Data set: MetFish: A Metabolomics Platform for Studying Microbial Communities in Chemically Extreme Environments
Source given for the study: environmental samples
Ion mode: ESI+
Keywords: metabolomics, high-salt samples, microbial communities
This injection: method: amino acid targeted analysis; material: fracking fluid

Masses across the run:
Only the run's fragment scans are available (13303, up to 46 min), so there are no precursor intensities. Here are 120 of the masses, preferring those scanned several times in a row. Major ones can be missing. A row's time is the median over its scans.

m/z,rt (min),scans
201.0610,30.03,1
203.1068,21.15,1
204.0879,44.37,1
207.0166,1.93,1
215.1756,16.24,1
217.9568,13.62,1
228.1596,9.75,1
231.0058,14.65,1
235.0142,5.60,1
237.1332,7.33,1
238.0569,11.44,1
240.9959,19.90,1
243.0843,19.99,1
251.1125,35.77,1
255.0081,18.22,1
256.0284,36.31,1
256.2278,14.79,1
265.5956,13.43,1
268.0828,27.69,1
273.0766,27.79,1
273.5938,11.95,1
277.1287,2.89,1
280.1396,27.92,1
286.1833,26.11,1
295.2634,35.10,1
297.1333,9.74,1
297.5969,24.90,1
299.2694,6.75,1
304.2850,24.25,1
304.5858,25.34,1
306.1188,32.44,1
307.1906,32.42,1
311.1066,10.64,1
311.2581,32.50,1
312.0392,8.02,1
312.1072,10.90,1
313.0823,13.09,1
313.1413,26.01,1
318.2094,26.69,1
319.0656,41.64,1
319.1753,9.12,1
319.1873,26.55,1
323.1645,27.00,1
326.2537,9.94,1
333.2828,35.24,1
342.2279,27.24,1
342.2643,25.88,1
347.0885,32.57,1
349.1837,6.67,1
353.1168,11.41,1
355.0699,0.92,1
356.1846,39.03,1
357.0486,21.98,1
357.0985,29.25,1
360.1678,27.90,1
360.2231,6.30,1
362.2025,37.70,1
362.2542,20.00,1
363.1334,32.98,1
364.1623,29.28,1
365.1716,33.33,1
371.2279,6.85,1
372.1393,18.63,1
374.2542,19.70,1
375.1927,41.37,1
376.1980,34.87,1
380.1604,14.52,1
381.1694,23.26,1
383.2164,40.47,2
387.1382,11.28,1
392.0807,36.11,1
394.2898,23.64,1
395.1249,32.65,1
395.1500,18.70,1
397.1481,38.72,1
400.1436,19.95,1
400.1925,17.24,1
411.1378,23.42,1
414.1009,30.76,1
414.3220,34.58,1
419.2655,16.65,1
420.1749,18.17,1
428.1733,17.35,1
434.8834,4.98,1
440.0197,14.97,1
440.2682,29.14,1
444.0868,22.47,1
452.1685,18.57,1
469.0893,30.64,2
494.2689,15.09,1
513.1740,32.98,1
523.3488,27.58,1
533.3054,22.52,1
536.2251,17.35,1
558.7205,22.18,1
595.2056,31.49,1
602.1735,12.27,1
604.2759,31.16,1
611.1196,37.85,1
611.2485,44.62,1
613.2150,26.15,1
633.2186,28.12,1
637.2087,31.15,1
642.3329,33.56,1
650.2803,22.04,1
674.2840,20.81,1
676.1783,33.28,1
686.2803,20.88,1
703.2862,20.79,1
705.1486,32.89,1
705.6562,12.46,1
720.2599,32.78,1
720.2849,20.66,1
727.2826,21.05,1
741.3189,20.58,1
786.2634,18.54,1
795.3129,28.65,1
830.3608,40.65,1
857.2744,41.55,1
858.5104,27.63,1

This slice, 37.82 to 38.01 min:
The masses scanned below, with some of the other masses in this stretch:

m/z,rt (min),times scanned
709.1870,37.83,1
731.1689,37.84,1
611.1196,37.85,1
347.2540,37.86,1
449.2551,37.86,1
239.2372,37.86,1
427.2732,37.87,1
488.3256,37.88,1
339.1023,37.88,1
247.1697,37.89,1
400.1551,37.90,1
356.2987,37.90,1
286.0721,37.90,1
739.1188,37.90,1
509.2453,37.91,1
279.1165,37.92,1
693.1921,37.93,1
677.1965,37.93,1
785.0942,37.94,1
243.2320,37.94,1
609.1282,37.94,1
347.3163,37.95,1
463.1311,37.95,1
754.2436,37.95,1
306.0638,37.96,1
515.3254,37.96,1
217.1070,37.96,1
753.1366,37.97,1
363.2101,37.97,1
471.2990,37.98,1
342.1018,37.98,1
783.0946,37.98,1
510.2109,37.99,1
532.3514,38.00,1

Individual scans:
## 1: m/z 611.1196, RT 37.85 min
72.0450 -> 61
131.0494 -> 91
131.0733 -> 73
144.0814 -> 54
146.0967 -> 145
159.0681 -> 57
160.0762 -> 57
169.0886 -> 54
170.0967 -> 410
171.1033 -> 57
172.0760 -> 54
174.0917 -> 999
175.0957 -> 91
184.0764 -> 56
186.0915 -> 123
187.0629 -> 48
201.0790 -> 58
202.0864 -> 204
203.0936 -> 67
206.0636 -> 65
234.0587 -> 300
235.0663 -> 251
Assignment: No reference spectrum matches. No confident formula. Low-mass fragments fit 146.0967 C10H12N+, 144.0814 C10H10N+, 72.0450 C3H6NO+.

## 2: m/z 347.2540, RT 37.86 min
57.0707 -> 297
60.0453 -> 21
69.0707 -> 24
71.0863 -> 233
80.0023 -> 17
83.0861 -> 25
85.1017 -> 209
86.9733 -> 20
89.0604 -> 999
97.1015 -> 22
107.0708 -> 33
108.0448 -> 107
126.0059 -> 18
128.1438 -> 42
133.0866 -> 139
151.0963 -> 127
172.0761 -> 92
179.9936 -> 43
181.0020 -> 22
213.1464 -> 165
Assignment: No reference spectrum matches. Tentative formulas, best first: C17H35N2O5+, score 0.20. Low-mass fragments fit 133.0866 C6H13O3+, 108.0448 C6H6NO+, 89.0604 C4H9O2+, 85.1017 C6H13+, 71.0863 C5H11+, 57.0707 C4H9+.

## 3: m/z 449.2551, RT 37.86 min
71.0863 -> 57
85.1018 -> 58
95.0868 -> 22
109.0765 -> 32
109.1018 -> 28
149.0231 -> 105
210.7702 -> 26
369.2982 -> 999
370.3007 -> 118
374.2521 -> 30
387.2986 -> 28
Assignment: [M+Na]+ of C20H42O7S; a weak lead is 2-[2-(2-tetradecoxyethoxy)ethoxy]ethyl hydrogen sulfate, CCCCCCCCCCCCCCOCCOCCOCCOS(=O)(=O)O or something close to it. Another ion of the same compound would help confirm this.
Annotated peaks: 369.2982: C20H42NaO4+; 85.1018: C6H13+; 71.0863: C5H11+

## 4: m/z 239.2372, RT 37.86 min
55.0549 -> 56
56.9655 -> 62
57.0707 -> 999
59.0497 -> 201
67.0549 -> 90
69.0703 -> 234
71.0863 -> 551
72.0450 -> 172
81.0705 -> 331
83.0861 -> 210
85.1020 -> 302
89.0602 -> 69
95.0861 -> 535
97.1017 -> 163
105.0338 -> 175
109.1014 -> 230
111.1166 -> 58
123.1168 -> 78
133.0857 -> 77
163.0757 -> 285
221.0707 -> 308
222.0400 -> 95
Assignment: The ion is C16H31O+. Class: Fatty Acyls.
Annotated peaks: 123.1168: C9H15+; 111.1166: C8H15+; 109.1014: C8H13+; 97.1017: C7H13+; 95.0861: C7H11+; 85.1020: C6H13+; 83.0861: C6H11+; 81.0705: C6H9+; 71.0863: C5H11+; 69.0703: C5H9+; 67.0549: C5H7+; 59.0497: C3H7O+; 57.0707: C4H9+; 55.0549: C4H7+

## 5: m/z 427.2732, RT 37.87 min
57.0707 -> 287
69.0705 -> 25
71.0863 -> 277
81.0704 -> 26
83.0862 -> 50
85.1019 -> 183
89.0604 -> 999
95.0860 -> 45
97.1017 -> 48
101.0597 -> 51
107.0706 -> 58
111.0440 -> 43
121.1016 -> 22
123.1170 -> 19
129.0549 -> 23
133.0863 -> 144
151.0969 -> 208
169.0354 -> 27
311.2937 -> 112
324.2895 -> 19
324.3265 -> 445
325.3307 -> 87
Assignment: [M+H]+ of C20H42O7S; a weak lead is 2-[2-(2-tetradecoxyethoxy)ethoxy]ethyl hydrogen sulfate, CCCCCCCCCCCCCCOCCOCCOCCOS(=O)(=O)O or something close to it. Class: Organic sulfuric acids and derivatives.
Annotated peaks: 151.0969: C6H15O4+; 133.0863: C6H13O3+; 111.0440: C6H7O2+; 107.0706: C4H11O3+; 101.0597: C5H9O2+; 97.1017: C7H13+; 95.0860: C7H11+; 89.0604: C4H9O2+; 85.1019: C6H13+; 83.0862: C6H11+; 71.0863: C5H11+; 57.0707: C4H9+
Structure candidates for C20H42O7S [M+H]+, most likely first: 2-[2-(2-tetradecoxyethoxy)ethoxy]ethyl hydrogen sulfate, CCCCCCCCCCCCCCOCCOCCOCCOS(=O)(=O)O 43%; not listed 57%

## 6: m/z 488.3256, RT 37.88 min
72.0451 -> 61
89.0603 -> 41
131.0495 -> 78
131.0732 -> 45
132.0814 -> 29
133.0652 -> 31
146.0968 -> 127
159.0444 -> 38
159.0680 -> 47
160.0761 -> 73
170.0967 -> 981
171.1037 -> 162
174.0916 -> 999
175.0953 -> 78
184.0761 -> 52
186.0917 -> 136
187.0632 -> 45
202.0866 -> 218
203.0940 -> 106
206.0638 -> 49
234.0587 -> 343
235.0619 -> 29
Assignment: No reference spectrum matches. No confident formula. Low-mass fragments fit 146.0968 C10H12N+, 72.0451 C3H6NO+.

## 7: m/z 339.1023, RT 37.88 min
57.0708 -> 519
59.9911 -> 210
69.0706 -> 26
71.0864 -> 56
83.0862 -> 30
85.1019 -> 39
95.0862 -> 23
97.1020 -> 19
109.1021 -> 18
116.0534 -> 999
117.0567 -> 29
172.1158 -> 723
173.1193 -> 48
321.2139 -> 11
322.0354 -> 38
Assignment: C16H23N2S3+; most likely C16H22N2S3 as [M+H]+. No structure assigned. Class: Benzothiazoles.
Annotated peaks: 172.1158: C9H18NS+; 116.0534: C5H10NS+; 71.0864: C5H11+; 59.9911: CH2NS+; 57.0708: C4H9+

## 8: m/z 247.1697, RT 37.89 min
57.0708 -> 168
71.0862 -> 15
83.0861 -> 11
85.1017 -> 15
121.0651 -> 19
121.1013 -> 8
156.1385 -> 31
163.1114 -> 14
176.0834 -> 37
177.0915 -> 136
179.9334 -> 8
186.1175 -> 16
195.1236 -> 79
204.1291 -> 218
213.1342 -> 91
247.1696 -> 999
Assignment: Best ion formula, uncertain: C16H23O2+.

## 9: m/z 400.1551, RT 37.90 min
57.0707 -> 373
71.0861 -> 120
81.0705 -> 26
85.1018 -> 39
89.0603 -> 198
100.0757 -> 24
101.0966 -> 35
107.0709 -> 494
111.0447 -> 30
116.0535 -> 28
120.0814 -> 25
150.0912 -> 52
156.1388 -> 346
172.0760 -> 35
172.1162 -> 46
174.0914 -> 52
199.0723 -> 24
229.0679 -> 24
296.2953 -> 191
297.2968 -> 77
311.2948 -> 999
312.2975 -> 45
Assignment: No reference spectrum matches. No confident formula. Low-mass fragments fit 107.0709 C4H11O3+, 89.0603 C4H9O2+, 71.0861 C5H11+, 57.0707 C4H9+.

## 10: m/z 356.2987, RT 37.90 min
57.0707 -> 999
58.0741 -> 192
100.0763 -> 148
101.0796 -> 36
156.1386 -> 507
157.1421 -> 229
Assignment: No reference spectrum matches. Tentative formulas, best first: C21H42NOS+, score 0.80. If right, neutral C21H41NOS, [M+H]+. If C21H42NOS+: fragment formulas: 156.1386 C9H18NO+, 100.0763 C5H10NO+, 57.0707 C4H9+.

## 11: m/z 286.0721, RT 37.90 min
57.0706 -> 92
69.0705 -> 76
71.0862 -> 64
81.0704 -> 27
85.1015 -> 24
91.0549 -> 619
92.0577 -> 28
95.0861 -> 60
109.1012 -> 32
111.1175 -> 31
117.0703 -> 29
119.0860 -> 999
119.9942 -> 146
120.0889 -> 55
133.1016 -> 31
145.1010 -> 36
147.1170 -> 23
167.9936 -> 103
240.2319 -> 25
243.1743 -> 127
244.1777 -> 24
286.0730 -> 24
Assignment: Best ion formula, uncertain: C16H16NS2+.
Annotated peaks: 286.0730: C16H16NS2+ (precursor); 167.9936: C7H6NS2+; 119.9942: C3H6NS2+; 119.0860: C9H11+; 95.0861: C7H11+; 91.0549: C7H7+; 69.0705: C5H9+; 57.0706: C4H9+
Structure candidates for C16H15NS2 [M+H]+, most likely first: 2-(1-phenylpropan-2-yl)-1,2-benzothiazole-3-thione, CC(Cc1ccccc1)n1sc2ccccc2c1=S 19%; not listed 81%

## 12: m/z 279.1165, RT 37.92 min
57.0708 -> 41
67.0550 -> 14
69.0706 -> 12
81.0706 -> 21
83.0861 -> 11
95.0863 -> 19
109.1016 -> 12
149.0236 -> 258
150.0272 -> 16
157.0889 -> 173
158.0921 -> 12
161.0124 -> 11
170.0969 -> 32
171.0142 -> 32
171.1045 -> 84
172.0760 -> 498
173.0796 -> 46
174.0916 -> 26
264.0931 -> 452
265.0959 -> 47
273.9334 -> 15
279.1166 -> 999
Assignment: C14H19N2O2S+; most likely C14H18N2O2S as [M+H]+. No structure assigned. Class: Naphthalenes.
Annotated peaks: 279.1166: C14H19N2O2S+ (precursor); 264.0931: C13H16N2O2S+•; 172.0760: C11H10NO+; 157.0889: C11H11N+•; 81.0706: C6H9+; 57.0708: C4H9+
Structure candidates for C14H18N2O2S [M+H]+, most likely first: 5-(dimethylamino)-N,N-dimethylnaphthalene-1-sulfonamide, CN(C)c1cccc2c(S(=O)(=O)N(C)C)cccc12 21%; 5-(dimethylamino)-N-ethylnaphthalene-1-sulfonamide, CCNS(=O)(=O)c1cccc2c(N(C)C)cccc12 17%; not listed 62%

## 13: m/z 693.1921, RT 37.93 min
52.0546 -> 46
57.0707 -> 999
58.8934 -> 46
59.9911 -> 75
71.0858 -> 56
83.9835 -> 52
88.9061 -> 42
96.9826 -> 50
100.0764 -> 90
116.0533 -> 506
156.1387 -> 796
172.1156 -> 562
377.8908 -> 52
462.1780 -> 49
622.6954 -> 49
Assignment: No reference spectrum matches. No confident formula. Low-mass fragments fit 100.0764 C5H10NO+, 71.0858 C5H11+, 57.0707 C4H9+.

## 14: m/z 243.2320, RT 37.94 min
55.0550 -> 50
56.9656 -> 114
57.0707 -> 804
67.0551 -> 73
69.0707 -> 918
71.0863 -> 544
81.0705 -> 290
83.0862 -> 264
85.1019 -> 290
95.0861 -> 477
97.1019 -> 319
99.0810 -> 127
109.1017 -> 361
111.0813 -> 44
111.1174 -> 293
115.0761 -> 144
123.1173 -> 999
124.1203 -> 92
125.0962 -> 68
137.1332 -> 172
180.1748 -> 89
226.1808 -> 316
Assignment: C15H31O2+; most likely C15H30O2 as [M+H]+. No structure assigned.
Annotated peaks: 125.0962: C8H13O+; 123.1173: C9H15+; 115.0761: C6H11O2+; 111.1174: C8H15+; 111.0813: C7H11O+; 109.1017: C8H13+; 99.0810: C6H11O+; 97.1019: C7H13+; 95.0861: C7H11+; 85.1019: C6H13+; 83.0862: C6H11+; 81.0705: C6H9+; 71.0863: C5H11+; 69.0707: C5H9+; 67.0551: C5H7+; 57.0707: C4H9+; 55.0550: C4H7+

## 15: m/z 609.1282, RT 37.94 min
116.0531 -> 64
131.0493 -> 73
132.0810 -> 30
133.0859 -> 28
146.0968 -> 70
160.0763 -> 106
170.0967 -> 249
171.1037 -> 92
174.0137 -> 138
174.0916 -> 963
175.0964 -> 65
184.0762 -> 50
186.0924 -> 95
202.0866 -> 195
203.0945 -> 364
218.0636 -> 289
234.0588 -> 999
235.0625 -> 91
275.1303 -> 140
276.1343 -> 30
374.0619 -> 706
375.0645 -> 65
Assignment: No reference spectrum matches. No confident formula. Low-mass fragments fit 146.0968 C10H12N+.

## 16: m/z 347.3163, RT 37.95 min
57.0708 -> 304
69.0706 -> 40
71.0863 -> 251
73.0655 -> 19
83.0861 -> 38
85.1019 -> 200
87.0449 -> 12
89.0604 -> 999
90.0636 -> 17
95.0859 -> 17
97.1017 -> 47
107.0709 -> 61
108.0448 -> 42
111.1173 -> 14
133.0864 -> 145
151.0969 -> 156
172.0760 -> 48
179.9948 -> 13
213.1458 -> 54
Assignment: [M+H]+ of C20H42O4; a weak lead is 2-[2-(2-tetradecoxyethoxy)ethoxy]ethanol, CCCCCCCCCCCCCCOCCOCCOCCO or something close to it. Class: Organooxygen compounds.
Annotated peaks: 151.0969: C6H15O4+; 107.0709: C4H11O3+; 97.1017: C7H13+; 85.1019: C6H13+; 71.0863: C5H11+; 69.0706: C5H9+; 57.0708: C4H9+
Structure candidates for C20H42O4 [M+H]+, most likely first: 2-[2-(2-tetradecoxyethoxy)ethoxy]ethanol, CCCCCCCCCCCCCCOCCOCCOCCO 41%; not listed 59%

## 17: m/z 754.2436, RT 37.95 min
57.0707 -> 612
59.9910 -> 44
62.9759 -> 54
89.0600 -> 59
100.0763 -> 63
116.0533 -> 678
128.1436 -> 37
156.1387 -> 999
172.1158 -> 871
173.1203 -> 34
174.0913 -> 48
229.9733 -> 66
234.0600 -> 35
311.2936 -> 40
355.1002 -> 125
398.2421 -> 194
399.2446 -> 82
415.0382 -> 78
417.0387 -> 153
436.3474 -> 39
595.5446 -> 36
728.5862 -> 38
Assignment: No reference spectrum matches. No confident formula. Low-mass fragments fit 100.0763 C5H10NO+, 89.0600 C4H9O2+, 57.0707 C4H9+.

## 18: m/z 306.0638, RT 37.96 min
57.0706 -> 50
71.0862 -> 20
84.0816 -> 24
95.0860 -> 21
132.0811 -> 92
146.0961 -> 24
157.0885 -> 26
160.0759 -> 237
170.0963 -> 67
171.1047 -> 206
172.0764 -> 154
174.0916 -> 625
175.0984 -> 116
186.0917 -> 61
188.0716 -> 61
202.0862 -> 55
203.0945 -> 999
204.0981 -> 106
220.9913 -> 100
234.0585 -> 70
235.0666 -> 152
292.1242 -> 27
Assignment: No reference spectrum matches. Tentative formulas, best first: C14H13ClN3O3+, score 0.10. Low-mass fragments fit 132.0811 C9H10N+, 57.0706 C4H9+.

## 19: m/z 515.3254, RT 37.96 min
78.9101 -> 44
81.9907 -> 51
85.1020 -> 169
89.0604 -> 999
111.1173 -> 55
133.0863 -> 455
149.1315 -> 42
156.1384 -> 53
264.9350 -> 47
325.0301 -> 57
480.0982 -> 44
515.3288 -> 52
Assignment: [M+H]+ of C24H50O9S; a weak lead is CCCCCCCCCCCCCCOCCOCCOCCOCCOCCOS(=O)(=O)O or something close to it. Class: Organic sulfuric acids and derivatives.
Annotated peaks: 515.3288: C24H51O9S+ (precursor); 133.0863: C6H13O3+; 111.1173: C8H15+; 89.0604: C4H9O2+; 85.1020: C6H13+
Structure candidates for C24H50O9S [M+H]+, most likely first: CCCCCCCCCCCCCCOCCOCCOCCOCCOCCOS(=O)(=O)O 36%; not listed 64%

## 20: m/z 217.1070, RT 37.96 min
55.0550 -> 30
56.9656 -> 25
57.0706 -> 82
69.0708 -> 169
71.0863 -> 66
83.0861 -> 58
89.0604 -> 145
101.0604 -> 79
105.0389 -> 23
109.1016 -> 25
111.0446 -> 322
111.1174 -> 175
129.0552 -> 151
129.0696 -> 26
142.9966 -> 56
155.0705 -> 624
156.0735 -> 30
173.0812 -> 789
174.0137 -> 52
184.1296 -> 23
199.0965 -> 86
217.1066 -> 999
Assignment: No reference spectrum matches. Tentative formulas, best first: C10H17O5+, score 0.88. If C10H17O5+: peaks explained: 199.0965 C10H15O4+, 173.0812 C8H13O4+, 155.0705 C8H11O3+, 129.0552 C6H9O3+, 111.1174 C8H15+, 111.0446 C6H7O2+, 101.0604 C5H9O2+, 89.0604 C4H9O2+, 83.0861 C6H11+, 71.0863 C5H11+, 69.0708 C5H9+, 57.0706 C4H9+. Mass differences fit H2O to 199.0965.

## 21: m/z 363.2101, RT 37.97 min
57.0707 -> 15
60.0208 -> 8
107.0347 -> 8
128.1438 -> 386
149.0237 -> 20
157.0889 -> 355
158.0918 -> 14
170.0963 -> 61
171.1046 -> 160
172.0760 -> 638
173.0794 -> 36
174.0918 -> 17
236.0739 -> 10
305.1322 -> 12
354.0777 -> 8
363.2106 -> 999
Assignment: [M+H]+ of C20H30N2O2S; a weak lead is N,N-dibutyl-5-(dimethylamino)naphthalene-1-sulfonamide, CCCCN(CCCC)S(=O)(=O)c1cccc2c(N(C)C)cccc12 or something close to it. Class: Naphthalenes.
Annotated peaks: 363.2106: C20H31N2O2S+ (precursor); 172.0760: C11H10NO+; 157.0889: C11H11N+•; 128.1438: C8H18N+
Structure candidates for C20H30N2O2S [M+H]+, most likely first: N,N-dibutyl-5-(dimethylamino)naphthalene-1-sulfonamide, CCCCN(CCCC)S(=O)(=O)c1cccc2c(N(C)C)cccc12 22%; 5-(dimethylamino)-N-octylnaphthalene-1-sulfonamide, CCCCCCCCNS(=O)(=O)c1cccc2c(N(C)C)cccc12 8%; not listed 70%

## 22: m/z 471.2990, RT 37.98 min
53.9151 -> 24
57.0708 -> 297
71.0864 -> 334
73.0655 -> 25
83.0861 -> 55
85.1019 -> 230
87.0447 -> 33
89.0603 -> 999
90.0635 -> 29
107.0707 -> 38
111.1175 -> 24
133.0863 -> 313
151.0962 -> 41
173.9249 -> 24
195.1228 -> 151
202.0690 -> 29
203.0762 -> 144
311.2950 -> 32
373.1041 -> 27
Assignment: [M+H]+ of C22H46O8S; a weak lead is CCCCCCCCCCCCCCOCCOCCOCCOCCOS(=O)(=O)O or something close to it.
Annotated peaks: 195.1228: C8H19O5+; 133.0863: C6H13O3+; 89.0603: C4H9O2+; 85.1019: C6H13+; 83.0861: C6H11+; 71.0864: C5H11+; 57.0708: C4H9+
Structure candidates for C22H46O8S [M+H]+, most likely first: CCCCCCCCCCCCCCOCCOCCOCCOCCOS(=O)(=O)O 29%; not listed 71%

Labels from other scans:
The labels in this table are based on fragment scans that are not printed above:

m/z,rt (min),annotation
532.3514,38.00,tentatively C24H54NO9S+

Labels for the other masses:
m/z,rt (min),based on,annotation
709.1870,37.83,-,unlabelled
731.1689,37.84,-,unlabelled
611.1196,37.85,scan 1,unlabelled
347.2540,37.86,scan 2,unlabelled
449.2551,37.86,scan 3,"tentatively 2-[2-(2-tetradecoxyethoxy)ethoxy]ethyl hydrogen sulfate or an isomer, C20H42O7S [M+Na]+, usually a lab contaminant"
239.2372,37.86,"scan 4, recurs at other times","C16H31O+ (perhaps background, or a peak's tail)"
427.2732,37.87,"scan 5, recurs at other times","tentatively 2-[2-(2-tetradecoxyethoxy)ethoxy]ethyl hydrogen sulfate or an isomer, C20H42O7S [M+H]+, usually a lab contaminant (perhaps background, or a peak's tail)"
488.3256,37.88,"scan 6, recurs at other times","unlabelled (perhaps background, or a peak's tail)"
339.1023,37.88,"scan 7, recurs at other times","probably C16H22N2S3 [M+H]+ (perhaps background, or a peak's tail)"
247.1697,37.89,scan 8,tentatively C16H23O2+
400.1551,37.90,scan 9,unlabelled
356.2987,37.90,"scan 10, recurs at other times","unlabelled (perhaps background, or a peak's tail)"
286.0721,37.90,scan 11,tentatively C16H16NS2+
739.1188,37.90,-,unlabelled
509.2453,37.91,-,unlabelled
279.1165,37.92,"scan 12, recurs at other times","probably C14H18N2O2S [M+H]+ (perhaps background, or a peak's tail)"
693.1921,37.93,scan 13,unlabelled
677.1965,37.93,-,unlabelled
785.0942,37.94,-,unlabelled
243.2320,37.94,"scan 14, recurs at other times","probably C15H30O2 [M+H]+ (perhaps background, or a peak's tail)"
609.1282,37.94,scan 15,unlabelled
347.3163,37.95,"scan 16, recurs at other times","tentatively 2-[2-(2-tetradecoxyethoxy)ethoxy]ethanol or an isomer, C20H42O4 [M+H]+, usually a lab contaminant (perhaps background, or a peak's tail)"
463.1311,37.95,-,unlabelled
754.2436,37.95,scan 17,unlabelled
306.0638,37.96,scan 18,unlabelled
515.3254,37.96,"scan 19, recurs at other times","tentatively CCCCCCCCCCCCCCOCCOCCOCCOCCOCCOS(=O)(=O)O or an isomer, C24H50O9S [M+H]+, usually a lab contaminant (perhaps background, or a peak's tail)"
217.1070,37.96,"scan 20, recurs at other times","unlabelled (perhaps background, or a peak's tail)"
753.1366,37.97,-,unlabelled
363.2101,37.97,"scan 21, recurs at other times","tentatively N,N-dibutyl-5-(dimethylamino)naphthalene-1-sulfonamide or an isomer, C20H30N2O2S [M+H]+ (perhaps background, or a peak's tail)"
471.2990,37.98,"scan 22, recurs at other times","tentatively CCCCCCCCCCCCCCOCCOCCOCCOCCOS(=O)(=O)O or an isomer, C22H46O8S [M+H]+, usually a lab contaminant (perhaps background, or a peak's tail)"
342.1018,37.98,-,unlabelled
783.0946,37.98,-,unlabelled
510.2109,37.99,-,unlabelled